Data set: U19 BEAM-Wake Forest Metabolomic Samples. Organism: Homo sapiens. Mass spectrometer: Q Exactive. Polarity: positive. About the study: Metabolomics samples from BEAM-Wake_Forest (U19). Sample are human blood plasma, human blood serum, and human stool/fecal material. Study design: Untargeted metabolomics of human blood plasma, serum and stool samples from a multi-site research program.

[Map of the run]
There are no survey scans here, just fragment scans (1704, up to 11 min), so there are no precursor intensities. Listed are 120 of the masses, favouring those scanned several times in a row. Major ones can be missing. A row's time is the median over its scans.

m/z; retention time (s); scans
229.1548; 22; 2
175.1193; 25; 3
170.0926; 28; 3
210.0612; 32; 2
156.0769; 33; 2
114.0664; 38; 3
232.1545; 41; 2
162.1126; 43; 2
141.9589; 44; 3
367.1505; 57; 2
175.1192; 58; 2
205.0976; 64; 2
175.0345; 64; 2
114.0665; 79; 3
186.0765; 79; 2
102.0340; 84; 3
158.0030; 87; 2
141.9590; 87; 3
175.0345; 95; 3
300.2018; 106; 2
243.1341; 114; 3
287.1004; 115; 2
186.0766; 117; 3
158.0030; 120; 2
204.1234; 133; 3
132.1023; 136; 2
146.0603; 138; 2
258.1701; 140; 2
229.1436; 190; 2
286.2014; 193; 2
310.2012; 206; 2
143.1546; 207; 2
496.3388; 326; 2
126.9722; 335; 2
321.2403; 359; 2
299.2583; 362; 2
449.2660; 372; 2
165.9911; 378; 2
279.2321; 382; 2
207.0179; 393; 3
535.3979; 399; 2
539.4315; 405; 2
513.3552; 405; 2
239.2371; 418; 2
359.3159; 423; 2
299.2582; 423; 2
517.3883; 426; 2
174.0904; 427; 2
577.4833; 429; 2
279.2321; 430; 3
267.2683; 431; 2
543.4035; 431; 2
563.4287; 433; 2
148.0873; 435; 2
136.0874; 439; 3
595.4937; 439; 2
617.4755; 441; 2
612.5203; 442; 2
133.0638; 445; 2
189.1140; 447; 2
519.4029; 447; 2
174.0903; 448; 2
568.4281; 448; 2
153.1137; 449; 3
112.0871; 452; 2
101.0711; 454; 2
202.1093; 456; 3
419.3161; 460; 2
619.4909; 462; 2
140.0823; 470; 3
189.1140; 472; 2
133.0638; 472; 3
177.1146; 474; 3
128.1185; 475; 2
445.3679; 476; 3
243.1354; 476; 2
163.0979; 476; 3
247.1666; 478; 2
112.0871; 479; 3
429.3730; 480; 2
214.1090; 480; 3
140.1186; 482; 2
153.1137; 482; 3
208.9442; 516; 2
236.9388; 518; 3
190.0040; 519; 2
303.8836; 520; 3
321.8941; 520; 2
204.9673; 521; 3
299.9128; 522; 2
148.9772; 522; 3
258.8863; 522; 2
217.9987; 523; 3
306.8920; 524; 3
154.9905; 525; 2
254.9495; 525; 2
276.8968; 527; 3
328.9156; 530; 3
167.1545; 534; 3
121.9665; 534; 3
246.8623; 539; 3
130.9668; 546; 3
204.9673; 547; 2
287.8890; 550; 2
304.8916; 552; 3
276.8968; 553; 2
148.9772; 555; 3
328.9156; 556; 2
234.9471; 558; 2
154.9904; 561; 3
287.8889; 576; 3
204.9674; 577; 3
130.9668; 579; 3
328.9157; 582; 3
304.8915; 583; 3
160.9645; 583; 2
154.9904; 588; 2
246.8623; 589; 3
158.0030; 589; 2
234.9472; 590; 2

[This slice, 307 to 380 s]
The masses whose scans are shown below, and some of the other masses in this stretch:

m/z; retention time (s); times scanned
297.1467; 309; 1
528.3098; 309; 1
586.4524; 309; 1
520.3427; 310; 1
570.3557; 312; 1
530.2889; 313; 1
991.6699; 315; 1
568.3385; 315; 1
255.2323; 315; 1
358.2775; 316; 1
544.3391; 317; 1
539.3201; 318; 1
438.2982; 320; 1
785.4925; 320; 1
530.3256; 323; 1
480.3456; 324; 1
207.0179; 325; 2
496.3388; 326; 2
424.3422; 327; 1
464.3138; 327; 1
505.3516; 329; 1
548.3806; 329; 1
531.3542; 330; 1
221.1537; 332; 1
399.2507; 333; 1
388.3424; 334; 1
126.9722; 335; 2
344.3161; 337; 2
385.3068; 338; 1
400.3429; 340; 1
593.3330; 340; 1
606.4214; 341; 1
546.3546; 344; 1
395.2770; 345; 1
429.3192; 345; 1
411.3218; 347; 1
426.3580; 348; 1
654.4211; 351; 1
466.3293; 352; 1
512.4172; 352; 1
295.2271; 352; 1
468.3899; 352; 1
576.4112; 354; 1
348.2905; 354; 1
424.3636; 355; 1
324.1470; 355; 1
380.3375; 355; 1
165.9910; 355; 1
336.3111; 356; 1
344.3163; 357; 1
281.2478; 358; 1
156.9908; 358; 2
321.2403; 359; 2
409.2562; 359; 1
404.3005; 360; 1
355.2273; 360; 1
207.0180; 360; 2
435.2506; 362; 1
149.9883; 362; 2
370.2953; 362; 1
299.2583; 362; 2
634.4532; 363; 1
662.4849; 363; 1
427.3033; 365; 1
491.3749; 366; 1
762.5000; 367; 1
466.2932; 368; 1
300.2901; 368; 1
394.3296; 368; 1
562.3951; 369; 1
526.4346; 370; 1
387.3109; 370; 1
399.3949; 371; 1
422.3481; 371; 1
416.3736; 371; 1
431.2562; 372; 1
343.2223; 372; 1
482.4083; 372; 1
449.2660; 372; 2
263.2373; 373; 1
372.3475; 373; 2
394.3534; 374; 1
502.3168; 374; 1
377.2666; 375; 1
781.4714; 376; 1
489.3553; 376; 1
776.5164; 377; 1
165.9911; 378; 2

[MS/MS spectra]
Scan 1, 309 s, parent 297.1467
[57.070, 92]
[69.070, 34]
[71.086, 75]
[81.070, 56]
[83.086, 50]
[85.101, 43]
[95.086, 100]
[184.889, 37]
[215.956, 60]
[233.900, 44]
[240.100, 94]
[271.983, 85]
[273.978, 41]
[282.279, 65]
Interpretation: Fragments with one fitting formula: 95.086 C7H11+, 85.101 C6H13+, 83.086 C6H11+, 81.070 C6H9+, 71.086 C5H11+, 69.070 C5H9+, 57.070 C4H9+. No confident formula. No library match.

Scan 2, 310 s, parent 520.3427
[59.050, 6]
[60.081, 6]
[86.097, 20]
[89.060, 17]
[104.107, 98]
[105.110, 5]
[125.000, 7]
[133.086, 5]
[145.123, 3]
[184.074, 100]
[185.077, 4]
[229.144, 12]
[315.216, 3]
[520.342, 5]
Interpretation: The ion is C26H51NO7P+. Likely class: Glycerophospholipids.
Annotated peaks: 520.342: precursor; 229.144: C12H21O4+; 184.074: C5H15NO4P+; 125.000: C2H6O4P+; 104.107: C5H14NO+; 86.097: C5H12N+; 60.081: C3H10N+; 59.050: C3H7O+

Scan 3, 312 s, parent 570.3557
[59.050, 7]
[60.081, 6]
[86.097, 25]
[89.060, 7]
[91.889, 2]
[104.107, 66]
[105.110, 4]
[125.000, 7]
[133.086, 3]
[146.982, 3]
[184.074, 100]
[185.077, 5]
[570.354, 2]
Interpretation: Likely formula C30H52NO7P ([M+H]+, ion C30H53NO7P+). Likely class: Glycerophospholipids.
Annotated peaks: 570.354: precursor; 184.074: C5H15NO4P+; 125.000: C2H6O4P+; 104.107: C5H14NO+; 86.097: C5H12N+; 60.081: C3H10N+; 59.050: C3H7O+

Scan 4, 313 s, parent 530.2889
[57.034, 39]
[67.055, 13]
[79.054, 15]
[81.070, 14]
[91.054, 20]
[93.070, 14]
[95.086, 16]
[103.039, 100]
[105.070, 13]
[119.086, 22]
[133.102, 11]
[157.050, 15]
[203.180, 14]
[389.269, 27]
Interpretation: The ion is C26H45NO8P+. Likely class: Glycerophospholipids.
Annotated peaks: 389.269: C24H37O4+; 203.180: C15H23+; 157.050: C7H9O4+; 133.102: C10H13+; 119.086: C9H11+; 105.070: C8H9+; 103.039: C4H7O3+; 95.086: C7H11+; 93.070: C7H9+; 91.054: C7H7+; 81.070: C6H9+; 79.054: C6H7+; 67.055: C5H7+; 57.034: C3H5O+

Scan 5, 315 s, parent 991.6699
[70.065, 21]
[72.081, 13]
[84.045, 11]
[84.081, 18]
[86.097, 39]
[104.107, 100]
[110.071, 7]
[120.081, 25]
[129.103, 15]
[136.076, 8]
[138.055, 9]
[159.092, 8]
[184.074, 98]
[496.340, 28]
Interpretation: The ion is C48H101N2O14P2+. Likely class: Glycerophospholipids.
Annotated peaks: 496.340: C24H51NO7P+; 184.074: C5H15NO4P+; 159.092: C10H11N2+; 138.055: C7H8NO2+; 136.076: C8H10NO+; 129.103: C6H13N2O+; 120.081: C8H10N+; 104.107: C5H14NO+; 86.097: C5H12N+; 84.081: C5H10N+; 84.045: C4H6NO+; 72.081: C4H10N+; 70.065: C4H8N+

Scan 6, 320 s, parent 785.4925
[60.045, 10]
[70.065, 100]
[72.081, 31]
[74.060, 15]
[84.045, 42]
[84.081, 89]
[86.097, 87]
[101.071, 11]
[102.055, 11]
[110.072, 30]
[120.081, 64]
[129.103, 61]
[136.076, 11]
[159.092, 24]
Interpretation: Fragments with one fitting formula: 159.092 C10H11N2+, 136.076 C8H10NO+, 129.103 C6H13N2O+, 120.081 C8H10N+, 110.072 C5H8N3+, 102.055 C4H8NO2+, 101.071 C4H9N2O+, 86.097 C5H12N+, 84.081 C5H10N+, 84.045 C4H6NO+, 74.060 C3H8NO+, 72.081 C4H10N+, 70.065 C4H8N+, 60.045 C2H6NO+. No confident formula. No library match.

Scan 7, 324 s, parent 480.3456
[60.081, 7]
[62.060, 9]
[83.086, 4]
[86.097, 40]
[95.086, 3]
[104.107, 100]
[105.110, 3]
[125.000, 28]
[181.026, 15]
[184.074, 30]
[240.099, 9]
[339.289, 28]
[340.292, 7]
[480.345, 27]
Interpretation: Likely formula C24H50NO6P ([M+H]+, ion C24H51NO6P+). Likely class: Glycerophospholipids.
Annotated peaks: 480.345: precursor; 339.289: C21H39O3+; 240.099: C8H19NO5P+; 184.074: C5H15NO4P+; 181.026: C5H10O5P+; 125.000: C2H6O4P+; 104.107: C5H14NO+; 86.097: C5H12N+; 62.060: C2H8NO+; 60.081: C3H10N+

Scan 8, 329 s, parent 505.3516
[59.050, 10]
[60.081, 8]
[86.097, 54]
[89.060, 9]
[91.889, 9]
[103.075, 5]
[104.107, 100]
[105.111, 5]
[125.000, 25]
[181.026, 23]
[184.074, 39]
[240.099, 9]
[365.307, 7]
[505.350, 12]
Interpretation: Fragments with one fitting formula: 104.107 C5H14NO+, 89.060 C4H9O2+, 86.097 C5H12N+, 60.081 C3H10N+, 59.050 C3H7O+. No confident formula. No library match.

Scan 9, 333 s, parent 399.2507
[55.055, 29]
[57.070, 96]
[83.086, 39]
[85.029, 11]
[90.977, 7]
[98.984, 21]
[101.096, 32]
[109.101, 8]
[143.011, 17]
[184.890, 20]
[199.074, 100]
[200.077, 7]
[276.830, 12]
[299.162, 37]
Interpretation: The ion is C18H40O7P+. Likely class: Organic phosphoric acids and derivatives.
Annotated peaks: 299.162: C12H28O6P+; 199.074: C6H16O5P+; 143.011: C2H8O5P+; 109.101: C8H13+; 101.096: C6H13O+; 98.984: H4O4P+; 85.029: C4H5O2+; 83.086: C6H11+; 57.070: C4H9+; 55.055: C4H7+

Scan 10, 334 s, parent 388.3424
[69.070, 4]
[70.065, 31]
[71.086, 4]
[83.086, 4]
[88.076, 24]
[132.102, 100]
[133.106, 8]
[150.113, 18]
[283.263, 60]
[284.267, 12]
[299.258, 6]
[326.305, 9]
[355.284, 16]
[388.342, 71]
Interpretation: The ion is C22H46NO4+. Likely class: Fatty Acyls.
Annotated peaks: 388.342: precursor; 326.305: C20H40NO2+; 299.258: C18H35O3+; 283.263: C18H35O2+; 150.113: C6H16NO3+; 132.102: C6H14NO2+; 88.076: C4H10NO+; 83.086: C6H11+; 71.086: C5H11+; 70.065: C4H8N+; 69.070: C5H9+

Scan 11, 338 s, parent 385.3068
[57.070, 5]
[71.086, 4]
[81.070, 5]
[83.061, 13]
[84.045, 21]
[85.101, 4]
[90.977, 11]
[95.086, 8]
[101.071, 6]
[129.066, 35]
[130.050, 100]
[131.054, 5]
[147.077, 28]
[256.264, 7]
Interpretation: [M+H]+ of Gln-C16:0 (C21H40N2O4); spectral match. O=C(N)CCC(NC(=O)CCCCCCCCCCCCCCC)C(=O)O The spectrum does not place double bonds or branches.
Annotated peaks: 256.264: C16H34NO+; 147.077: C5H11N2O3+; 130.050: C5H8NO3+; 129.066: C5H9N2O2+; 101.071: C4H9N2O+; 95.086: C7H11+; 85.101: C6H13+; 84.045: C4H6NO+; 83.061: C4H7N2+; 81.070: C6H9+

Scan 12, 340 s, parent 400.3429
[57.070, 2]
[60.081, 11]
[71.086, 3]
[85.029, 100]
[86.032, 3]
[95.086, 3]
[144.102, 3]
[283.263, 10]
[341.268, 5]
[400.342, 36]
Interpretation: The ion is C23H46NO4+. Likely class: Fatty Acyls.
Annotated peaks: 400.342: precursor; 341.268: C20H37O4+; 283.263: C18H35O2+; 85.029: C4H5O2+; 60.081: C3H10N+

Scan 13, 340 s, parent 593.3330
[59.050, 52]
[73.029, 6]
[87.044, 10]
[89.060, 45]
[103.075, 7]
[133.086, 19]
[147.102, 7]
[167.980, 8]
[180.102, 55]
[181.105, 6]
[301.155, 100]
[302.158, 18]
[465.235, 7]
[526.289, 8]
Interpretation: Best ion formula, uncertain: C33H45N4O6+. Likely class: Tetrapyrroles and derivatives.
Annotated peaks: 301.155: C17H21N2O3+; 180.102: C10H14NO2+; 147.102: C7H15O3+; 103.075: C5H11O2+; 87.044: C4H7O2+; 73.029: C3H5O2+; 59.050: C3H7O+

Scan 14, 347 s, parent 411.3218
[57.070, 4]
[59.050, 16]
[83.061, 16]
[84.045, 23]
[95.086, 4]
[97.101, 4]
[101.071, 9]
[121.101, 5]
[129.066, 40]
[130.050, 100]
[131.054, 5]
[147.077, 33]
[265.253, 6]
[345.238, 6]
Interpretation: Likely formula C23H42N2O4 ([M+H]+, ion C23H43N2O4+). Likely class: Carboxylic acids and derivatives.
Annotated peaks: 265.253: C18H33O+; 147.077: C5H11N2O3+; 130.050: C5H8NO3+; 129.066: C5H9N2O2+; 121.101: C9H13+; 101.071: C4H9N2O+; 97.101: C7H13+; 84.045: C4H6NO+; 83.061: C4H7N2+; 59.050: C3H7O+

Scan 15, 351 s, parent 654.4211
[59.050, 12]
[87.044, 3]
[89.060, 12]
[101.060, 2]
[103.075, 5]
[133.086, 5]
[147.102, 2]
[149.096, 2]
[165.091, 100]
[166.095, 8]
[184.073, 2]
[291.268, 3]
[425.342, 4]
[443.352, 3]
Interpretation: Likely formula C35H56O10 ([M+NH4]+, ion C35H60NO10+). Likely class: Prenol lipids.
Annotated peaks: 165.091: C10H13O2+; 103.075: C5H11O2+; 59.050: C3H7O+

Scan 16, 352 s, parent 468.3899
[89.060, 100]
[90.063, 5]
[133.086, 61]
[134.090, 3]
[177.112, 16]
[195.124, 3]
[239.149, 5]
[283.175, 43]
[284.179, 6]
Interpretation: Likely formula C24H50O7 ([M+NH4]+, ion C24H54NO7+). Likely class: Organooxygen compounds.
Annotated peaks: 283.175: C12H27O7+; 239.149: C10H23O6+
Ranked candidates for C24H50O7 [M+NH4]+: 0.15 Hexaethylene glycol monododecyl ether, CCCCCCCCCCCCOCCOCCOCCOCCOCCOCCO; 0.05 CCCCCCCCCCC(C)OCCOCCOCCOCCOCCOCCO (in silico); 0.04 CCCCCCCC(CCCC)OCCOCCOCCOCCOCCOCCO; 0.76 none of these

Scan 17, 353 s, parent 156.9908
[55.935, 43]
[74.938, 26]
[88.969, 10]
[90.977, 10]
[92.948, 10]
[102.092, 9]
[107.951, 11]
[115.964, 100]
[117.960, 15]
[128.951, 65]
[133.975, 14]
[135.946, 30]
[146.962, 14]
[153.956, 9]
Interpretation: Reads as inorganic or metal-containing ion.

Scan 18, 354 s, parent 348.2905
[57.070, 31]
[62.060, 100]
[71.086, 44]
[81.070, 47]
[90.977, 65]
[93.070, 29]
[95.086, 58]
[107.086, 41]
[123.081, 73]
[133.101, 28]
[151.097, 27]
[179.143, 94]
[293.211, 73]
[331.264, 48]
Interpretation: Level 3: NAE 20:4 | C22H37NO2 | [M+H]+.
Annotated peaks: 331.264: C22H35O2+; 179.143: C12H19O+; 133.101: C10H13+; 123.081: C8H11O+; 107.086: C8H11+; 95.086: C7H11+; 93.070: C7H9+; 81.070: C6H9+; 71.086: C5H11+; 62.060: C2H8NO+; 57.070: C4H9+

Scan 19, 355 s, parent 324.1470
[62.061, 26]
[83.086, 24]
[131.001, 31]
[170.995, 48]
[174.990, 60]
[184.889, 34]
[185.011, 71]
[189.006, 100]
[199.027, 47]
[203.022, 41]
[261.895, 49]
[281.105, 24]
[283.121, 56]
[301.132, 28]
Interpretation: Fragments with one fitting formula: 83.086 C6H11+, 62.061 C2H8NO+. No confident formula. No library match.

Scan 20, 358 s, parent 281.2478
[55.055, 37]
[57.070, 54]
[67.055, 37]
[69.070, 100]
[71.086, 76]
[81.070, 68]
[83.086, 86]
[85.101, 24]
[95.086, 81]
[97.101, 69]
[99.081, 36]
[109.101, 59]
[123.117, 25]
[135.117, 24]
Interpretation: The ion is C18H33O2+. Likely class: Fatty Acyls.
Annotated peaks: 135.117: C10H15+; 123.117: C9H15+; 109.101: C8H13+; 99.081: C6H11O+; 97.101: C7H13+; 95.086: C7H11+; 85.101: C6H13+; 83.086: C6H11+; 81.070: C6H9+; 71.086: C5H11+; 69.070: C5H9+; 67.055: C5H7+; 57.070: C4H9+; 55.055: C4H7+

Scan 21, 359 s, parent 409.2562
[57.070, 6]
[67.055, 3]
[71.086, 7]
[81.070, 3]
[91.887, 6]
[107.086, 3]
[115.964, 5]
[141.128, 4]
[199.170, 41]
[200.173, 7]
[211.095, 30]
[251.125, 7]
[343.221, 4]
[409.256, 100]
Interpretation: Likely formula C21H38O6 ([M+Na]+, ion C21H38NaO6+). Likely class: Fatty Acyls. This ion alone may not settle the call.
Annotated peaks: 409.256: precursor; 251.125: C12H20NaO4+; 211.095: C9H16NaO4+; 199.170: C12H23O2+; 141.128: C9H17O+; 107.086: C8H11+; 81.070: C6H9+; 71.086: C5H11+; 67.055: C5H7+; 57.070: C4H9+

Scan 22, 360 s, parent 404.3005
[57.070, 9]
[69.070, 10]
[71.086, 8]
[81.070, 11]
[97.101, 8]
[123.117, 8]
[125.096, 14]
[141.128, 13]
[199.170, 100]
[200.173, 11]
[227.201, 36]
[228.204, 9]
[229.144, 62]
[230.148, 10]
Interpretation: Appears at about the same time as scan 21, and the two masses fit one molecule, C21H38O6, as [M+Na]+ there and [M+NH4]+ here. That would make the ion C21H42NO6+.
Annotated peaks: 229.144: C12H21O4+; 227.201: C14H27O2+; 199.170: C12H23O2+; 141.128: C9H17O+; 125.096: C8H13O+; 123.117: C9H15+; 97.101: C7H13+; 81.070: C6H9+; 71.086: C5H11+; 69.070: C5H9+; 57.070: C4H9+
Ranked candidates for C21H38O6 [M+NH4]+: 0.07 CCCCCCCCC(=O)OCC(C)OC(=O)CCCCCCCC(=O)O (in silico); 0.05 CCCCCCCCC(=O)OCCCOC(=O)CCCCCCCC(=O)O (in silico); 0.03 CCCCCCCCC(=O)OC(C)COC(=O)CCCCCCCC(=O)O (in silico); 0.85 none of these

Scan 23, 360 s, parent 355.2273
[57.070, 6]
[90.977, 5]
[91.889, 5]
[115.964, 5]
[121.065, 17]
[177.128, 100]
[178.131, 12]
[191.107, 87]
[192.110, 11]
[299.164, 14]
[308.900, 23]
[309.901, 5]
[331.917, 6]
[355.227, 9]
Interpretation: Likely formula C23H30O3 ([M+H]+, ion C23H31O3+). Likely class: Benzene and substituted derivatives.
Annotated peaks: 355.227: precursor; 299.164: C19H23O3+; 191.107: C12H15O2+; 177.128: C12H17O+; 121.065: C8H9O+; 57.070: C4H9+
Ranked candidates for C23H30O3 [M+H]+: 0.14 Cc1cc(C(C)(C)C)cc(Cc2cc(C(C)(C)C)cc(C=O)c2O)c1O; 0.86 none of these

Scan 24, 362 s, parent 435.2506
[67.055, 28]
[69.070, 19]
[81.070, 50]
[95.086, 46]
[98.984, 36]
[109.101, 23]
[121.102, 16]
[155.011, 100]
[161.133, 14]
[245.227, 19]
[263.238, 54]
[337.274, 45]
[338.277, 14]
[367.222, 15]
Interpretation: Likely formula C21H39O7P ([M+H]+, ion C21H40O7P+). Likely class: Glycerophospholipids.
Annotated peaks: 337.274: C21H37O3+; 263.238: C18H31O+; 245.227: C18H29+; 161.133: C12H17+; 155.011: C3H8O5P+; 121.102: C9H13+; 109.101: C8H13+; 98.984: H4O4P+; 95.086: C7H11+; 81.070: C6H9+; 69.070: C5H9+; 67.055: C5H7+

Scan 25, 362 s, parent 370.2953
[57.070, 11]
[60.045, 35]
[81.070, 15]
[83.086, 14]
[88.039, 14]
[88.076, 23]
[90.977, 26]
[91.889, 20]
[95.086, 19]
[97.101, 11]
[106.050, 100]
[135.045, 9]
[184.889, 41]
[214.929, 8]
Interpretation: The ion is C21H40NO4+.
Annotated peaks: 135.045: C8H7O2+; 106.050: C3H8NO3+; 97.101: C7H13+; 95.086: C7H11+; 88.076: C4H10NO+; 88.039: C3H6NO2+; 83.086: C6H11+; 81.070: C6H9+; 60.045: C2H6NO+; 57.070: C4H9+

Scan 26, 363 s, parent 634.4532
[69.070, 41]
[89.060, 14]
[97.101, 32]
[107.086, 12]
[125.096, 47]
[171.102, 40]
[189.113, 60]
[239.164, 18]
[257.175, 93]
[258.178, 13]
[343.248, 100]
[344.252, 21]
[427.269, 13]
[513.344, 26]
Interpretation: Likely formula C33H60O10 ([M+NH4]+, ion C33H64NO10+).
Annotated peaks: 343.248: C19H35O5+; 257.175: C14H25O4+; 239.164: C14H23O3+; 189.113: C9H17O4+; 171.102: C9H15O3+; 125.096: C8H13O+; 107.086: C8H11+; 97.101: C7H13+; 89.060: C4H9O2+; 69.070: C5H9+

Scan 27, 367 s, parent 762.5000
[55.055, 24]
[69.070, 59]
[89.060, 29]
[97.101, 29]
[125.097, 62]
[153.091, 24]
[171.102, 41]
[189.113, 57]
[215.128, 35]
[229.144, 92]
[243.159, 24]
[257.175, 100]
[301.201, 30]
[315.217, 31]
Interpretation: Likely formula C39H68O13 ([M+NH4]+, ion C39H72NO13+).
Annotated peaks: 315.217: C17H31O5+; 301.201: C16H29O5+; 257.175: C14H25O4+; 243.159: C13H23O4+; 229.144: C12H21O4+; 215.128: C11H19O4+; 189.113: C9H17O4+; 171.102: C9H15O3+; 153.091: C9H13O2+; 125.097: C8H13O+; 97.101: C7H13+; 89.060: C4H9O2+; 69.070: C5H9+; 55.055: C4H7+

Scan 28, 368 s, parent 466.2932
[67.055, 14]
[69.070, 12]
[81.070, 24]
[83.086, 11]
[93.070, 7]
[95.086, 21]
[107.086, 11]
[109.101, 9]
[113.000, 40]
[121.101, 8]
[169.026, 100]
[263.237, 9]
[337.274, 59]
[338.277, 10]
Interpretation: Tentatively CCCCCC=CCC=CCCCCCCCC(=O)OCC(O)COP(=O)(O)OC or a related isomer (C22H41O7P, [M+NH4]+). Likely class: Glycerophospholipids.
Annotated peaks: 337.274: C21H37O3+; 263.237: C18H31O+; 169.026: C4H10O5P+; 121.101: C9H13+; 113.000: CH6O4P+; 109.101: C8H13+; 107.086: C8H11+; 95.086: C7H11+; 93.070: C7H9+; 83.086: C6H11+; 81.070: C6H9+; 69.070: C5H9+; 67.055: C5H7+

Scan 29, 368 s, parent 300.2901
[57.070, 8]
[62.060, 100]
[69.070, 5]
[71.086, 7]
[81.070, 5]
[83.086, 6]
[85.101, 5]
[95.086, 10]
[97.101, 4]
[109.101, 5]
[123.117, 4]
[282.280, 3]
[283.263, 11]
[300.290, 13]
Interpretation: Putatively Palmitoylethanolamide (C18H37NO2, [M+H]+): CCCCCCCCCCCCCCCC(=O)NCCO In shorthand, NAE 16:0. Branching and double-bond position are not determined by this spectrum. Compound class: Organic acids and derivatives / Carboximidic acids and derivatives.
Annotated peaks: 300.290: precursor; 283.263: C18H35O2+; 282.280: C18H36NO+; 123.117: C9H15+; 109.101: C8H13+; 97.101: C7H13+; 95.086: C7H11+; 85.101: C6H13+; 83.086: C6H11+; 81.070: C6H9+; 71.086: C5H11+; 69.070: C5H9+; 62.060: C2H8NO+; 57.070: C4H9+

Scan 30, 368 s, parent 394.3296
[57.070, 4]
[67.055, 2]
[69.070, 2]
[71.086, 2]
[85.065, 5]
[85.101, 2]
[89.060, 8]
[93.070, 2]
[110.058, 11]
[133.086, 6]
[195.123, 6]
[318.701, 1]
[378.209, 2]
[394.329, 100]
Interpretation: Likely formula C22H45NO3 ([M+Na]+, ion C22H45NNaO3+). Likely class: Fatty Acyls. This ion alone may not settle the call.
Annotated peaks: 394.329: precursor; 110.058: C4H9NNaO+; 93.070: C7H9+; 85.101: C6H13+; 85.065: C5H9O+; 71.086: C5H11+; 69.070: C5H9+; 67.055: C5H7+; 57.070: C4H9+

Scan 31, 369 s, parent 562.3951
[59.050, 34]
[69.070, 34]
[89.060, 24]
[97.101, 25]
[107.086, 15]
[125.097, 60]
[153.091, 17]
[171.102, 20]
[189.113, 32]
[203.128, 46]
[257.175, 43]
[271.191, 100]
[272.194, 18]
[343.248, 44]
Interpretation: Likely formula C29H52O9 ([M+NH4]+, ion C29H56NO9+). Likely class: Fatty Acyls.
Annotated peaks: 343.248: C19H35O5+; 271.191: C15H27O4+; 257.175: C14H25O4+; 203.128: C10H19O4+; 189.113: C9H17O4+; 171.102: C9H15O3+; 153.091: C9H13O2+; 125.097: C8H13O+; 107.086: C8H11+; 97.101: C7H13+; 89.060: C4H9O2+; 69.070: C5H9+; 59.050: C3H7O+

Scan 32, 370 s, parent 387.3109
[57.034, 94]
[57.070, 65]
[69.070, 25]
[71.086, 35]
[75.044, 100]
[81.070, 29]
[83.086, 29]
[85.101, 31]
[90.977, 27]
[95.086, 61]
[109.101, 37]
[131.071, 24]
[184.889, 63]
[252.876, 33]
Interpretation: Likely formula C22H42O5 ([M+H]+, ion C22H43O5+).
Annotated peaks: 131.071: C6H11O3+; 109.101: C8H13+; 95.086: C7H11+; 85.101: C6H13+; 83.086: C6H11+; 81.070: C6H9+; 75.044: C3H7O2+; 71.086: C5H11+; 69.070: C5H9+; 57.070: C4H9+; 57.034: C3H5O+

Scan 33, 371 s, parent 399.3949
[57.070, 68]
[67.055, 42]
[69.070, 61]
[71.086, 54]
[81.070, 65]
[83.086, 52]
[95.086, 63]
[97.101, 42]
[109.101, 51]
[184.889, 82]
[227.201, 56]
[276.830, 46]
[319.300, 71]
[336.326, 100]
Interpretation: Fragments with one fitting formula: 109.101 C8H13+, 97.101 C7H13+, 95.086 C7H11+, 83.086 C6H11+, 81.070 C6H9+, 71.086 C5H11+, 69.070 C5H9+, 67.055 C5H7+, 57.070 C4H9+. No confident formula. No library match.

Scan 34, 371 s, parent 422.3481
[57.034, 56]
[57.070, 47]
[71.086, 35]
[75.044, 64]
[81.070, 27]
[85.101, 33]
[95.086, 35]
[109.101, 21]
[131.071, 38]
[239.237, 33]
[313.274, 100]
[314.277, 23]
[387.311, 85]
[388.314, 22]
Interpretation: Tentatively [3-(2,3-dihydroxypropoxy)-2-hydroxypropyl] hexadecanoate, CCCCCCCCCCCCCCCC(=O)OCC(O)COCC(O)CO or a related isomer (C22H44O6, [M+NH4]+). Likely class: Glycerolipids.
Annotated peaks: 387.311: C22H43O5+; 313.274: C19H37O3+; 131.071: C6H11O3+; 109.101: C8H13+; 95.086: C7H11+; 85.101: C6H13+; 81.070: C6H9+; 75.044: C3H7O2+; 71.086: C5H11+; 57.070: C4H9+; 57.034: C3H5O+
Ranked candidates for C22H44O6 [M+NH4]+: 0.42 [3-(2,3-dihydroxypropoxy)-2-hydroxypropyl] hexadecanoate, CCCCCCCCCCCCCCCC(=O)OCC(O)COCC(O)CO; 0.05 CC(C)CCCCCCCCCCCCC(=O)OCC(O)COCC(O)CO; 0.05 CCCCCCCCCCCCCCCC(=O)OC(CO)COCC(O)CO (in silico); 0.04 [2-(2,3-dihydroxypropoxy)-3-hydroxypropyl] hexadecanoate, CCCCCCCCCCCCCCCC(=O)OCC(CO)OCC(O)CO; 0.44 none of these

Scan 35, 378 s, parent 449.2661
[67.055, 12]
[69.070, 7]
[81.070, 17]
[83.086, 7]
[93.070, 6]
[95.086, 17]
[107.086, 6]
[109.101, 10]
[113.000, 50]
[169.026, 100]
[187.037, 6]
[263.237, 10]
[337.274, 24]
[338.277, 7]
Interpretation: Appears at about the same time as scan 28, and the two masses fit one molecule, C22H41O7P, as [M+NH4]+ there and [M+H]+ here. Tentatively CCCCCC=CCC=CCCCCCCCC(=O)OCC(O)COP(=O)(O)OC or a related isomer (C22H41O7P, [M+H]+). Likely class: Glycerophospholipids.
Annotated peaks: 337.274: C21H37O3+; 263.237: C18H31O+; 187.037: C4H12O6P+; 169.026: C4H10O5P+; 113.000: CH6O4P+; 109.101: C8H13+; 107.086: C8H11+; 95.086: C7H11+; 93.070: C7H9+; 83.086: C6H11+; 81.070: C6H9+; 69.070: C5H9+; 67.055: C5H7+
Ranked candidates for C22H41O7P [M+H]+: 0.26 CCCCCC=CCC=CCCCCCCCC(=O)OCC(O)COP(=O)(O)OC; 0.05 CCCCCC=CCC=CCCCCCCCC(=O)OC(CO)COP(=O)(O)OC (in silico); 0.69 none of these

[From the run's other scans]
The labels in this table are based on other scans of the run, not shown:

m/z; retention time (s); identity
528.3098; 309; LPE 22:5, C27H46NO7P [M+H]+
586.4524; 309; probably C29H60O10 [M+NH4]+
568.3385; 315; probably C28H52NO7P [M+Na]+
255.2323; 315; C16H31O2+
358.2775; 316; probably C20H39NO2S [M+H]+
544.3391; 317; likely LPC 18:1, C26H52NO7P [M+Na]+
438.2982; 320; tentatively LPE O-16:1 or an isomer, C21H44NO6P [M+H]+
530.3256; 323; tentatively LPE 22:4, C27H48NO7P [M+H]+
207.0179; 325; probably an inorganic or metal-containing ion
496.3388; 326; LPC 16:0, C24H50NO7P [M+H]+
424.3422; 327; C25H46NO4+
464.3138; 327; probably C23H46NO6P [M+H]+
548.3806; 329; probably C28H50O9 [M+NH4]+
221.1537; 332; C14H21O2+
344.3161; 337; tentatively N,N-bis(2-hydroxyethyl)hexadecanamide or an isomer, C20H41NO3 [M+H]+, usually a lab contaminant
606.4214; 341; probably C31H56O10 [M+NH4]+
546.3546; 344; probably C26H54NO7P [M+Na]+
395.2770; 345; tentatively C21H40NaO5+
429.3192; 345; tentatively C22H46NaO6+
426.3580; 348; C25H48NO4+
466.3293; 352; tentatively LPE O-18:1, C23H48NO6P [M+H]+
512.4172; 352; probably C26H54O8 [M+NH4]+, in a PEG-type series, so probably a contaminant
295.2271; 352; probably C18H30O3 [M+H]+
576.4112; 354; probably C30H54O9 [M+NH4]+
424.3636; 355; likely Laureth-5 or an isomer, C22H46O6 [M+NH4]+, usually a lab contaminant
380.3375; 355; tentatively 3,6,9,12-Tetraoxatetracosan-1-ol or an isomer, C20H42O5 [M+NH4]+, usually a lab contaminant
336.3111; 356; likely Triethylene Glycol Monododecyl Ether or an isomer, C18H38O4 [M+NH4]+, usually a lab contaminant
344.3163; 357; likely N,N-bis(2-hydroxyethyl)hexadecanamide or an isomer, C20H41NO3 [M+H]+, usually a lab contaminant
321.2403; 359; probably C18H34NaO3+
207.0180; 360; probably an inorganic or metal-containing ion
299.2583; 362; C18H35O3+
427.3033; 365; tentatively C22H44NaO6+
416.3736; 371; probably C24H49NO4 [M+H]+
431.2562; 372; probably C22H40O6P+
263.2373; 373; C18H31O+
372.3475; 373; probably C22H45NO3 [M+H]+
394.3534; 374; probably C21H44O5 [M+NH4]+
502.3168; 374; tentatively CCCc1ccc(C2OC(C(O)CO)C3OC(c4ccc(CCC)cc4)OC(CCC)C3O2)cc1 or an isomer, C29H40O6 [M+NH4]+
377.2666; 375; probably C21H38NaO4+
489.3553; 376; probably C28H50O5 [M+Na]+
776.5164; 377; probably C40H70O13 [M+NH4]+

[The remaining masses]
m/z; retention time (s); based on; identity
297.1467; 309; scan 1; unassigned
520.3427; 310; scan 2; C26H51NO7P+
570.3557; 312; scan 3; probably C30H52NO7P [M+H]+
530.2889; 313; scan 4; C26H45NO8P+
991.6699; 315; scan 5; C48H101N2O14P2+
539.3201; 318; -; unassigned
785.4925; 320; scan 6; unassigned
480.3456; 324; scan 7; probably C24H50NO6P [M+H]+
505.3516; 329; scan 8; unassigned
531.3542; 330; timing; probably [M+H]+ of the molecule that gives 548.3806 (C28H50O9)
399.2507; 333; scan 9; C18H40O7P+
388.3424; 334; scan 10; C22H46NO4+
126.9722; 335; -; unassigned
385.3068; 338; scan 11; putatively Gln-C16:0 or an isomer, C21H40N2O4 [M+H]+
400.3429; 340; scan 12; C23H46NO4+
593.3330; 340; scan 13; tentatively C33H45N4O6+
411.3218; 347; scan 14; probably C23H42N2O4 [M+H]+
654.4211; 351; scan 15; probably C35H56O10 [M+NH4]+
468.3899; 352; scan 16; probably C24H50O7 [M+NH4]+, in a PEG-type series, so probably a contaminant
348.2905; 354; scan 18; NAE 20:4, C22H37NO2 [M+H]+
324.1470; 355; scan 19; unassigned
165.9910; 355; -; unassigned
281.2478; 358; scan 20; C18H33O2+
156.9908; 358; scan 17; probably an inorganic or metal-containing ion
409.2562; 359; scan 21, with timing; probably [M+Na]+ of the molecule that gives 404.3005 (C21H38O6)
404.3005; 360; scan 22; probably C21H38O6 [M+NH4]+
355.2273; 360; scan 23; probably C23H30O3 [M+H]+
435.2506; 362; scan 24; probably C21H39O7P [M+H]+
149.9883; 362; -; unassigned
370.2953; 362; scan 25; C21H40NO4+
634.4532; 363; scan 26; probably C33H60O10 [M+NH4]+
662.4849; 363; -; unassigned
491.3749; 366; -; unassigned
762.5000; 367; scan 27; probably C39H68O13 [M+NH4]+
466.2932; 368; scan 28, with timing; probably [M+NH4]+ of the molecule that gives 449.2660 (tentatively CCCCCC=CCC=CCCCCCCCC(=O)OCC(O)COP(=O)(O)OC or an isomer)
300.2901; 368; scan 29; putatively Palmitoylethanolamide or an isomer, C18H37NO2 [M+H]+
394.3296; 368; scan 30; probably C22H45NO3 [M+Na]+
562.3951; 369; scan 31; probably C29H52O9 [M+NH4]+
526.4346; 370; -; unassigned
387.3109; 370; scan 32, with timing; probably [M+H-H2O]+ of the molecule that gives 422.3481 (C22H44O6), usually a lab contaminant
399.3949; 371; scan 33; unassigned
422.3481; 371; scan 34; tentatively [3-(2,3-dihydroxypropoxy)-2-hydroxypropyl] hexadecanoate or an isomer, C22H44O6 [M+NH4]+, usually a lab contaminant
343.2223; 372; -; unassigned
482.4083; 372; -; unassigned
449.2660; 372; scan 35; tentatively CCCCCC=CCC=CCCCCCCCC(=O)OCC(O)COP(=O)(O)OC or an isomer, C22H41O7P [M+H]+
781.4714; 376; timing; probably [M+Na]+ of the molecule that gives 776.5164 (C40H70O13)
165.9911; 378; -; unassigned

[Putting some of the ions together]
- At 329 s, 2 masses probably come from one molecule, C28H50O9: 548.3806 [M+NH4]+ and 531.3542 [M+H]+.
- At 360 s, 2 masses probably come from one molecule, C21H38O6: 404.3005 [M+NH4]+ and 409.2562 [M+Na]+.
- At 371 s, 2 masses probably come from one molecule, tentatively [3-(2,3-dihydroxypropoxy)-2-hydroxypropyl] hexadecanoate or an isomer (C22H44O6), usually a lab contaminant: 422.3481 [M+NH4]+ and 387.3109 [M+H-H2O]+.
- At 372 s, 2 masses probably come from one molecule, tentatively CCCCCC=CCC=CCCCCCCCC(=O)OCC(O)COP(=O)(O)OC or an isomer (C22H41O7P): 449.2660 [M+H]+ and 466.2932 [M+NH4]+.
- At 377 s, 2 masses probably come from one molecule, C40H70O13: 776.5164 [M+NH4]+ and 781.4714 [M+Na]+.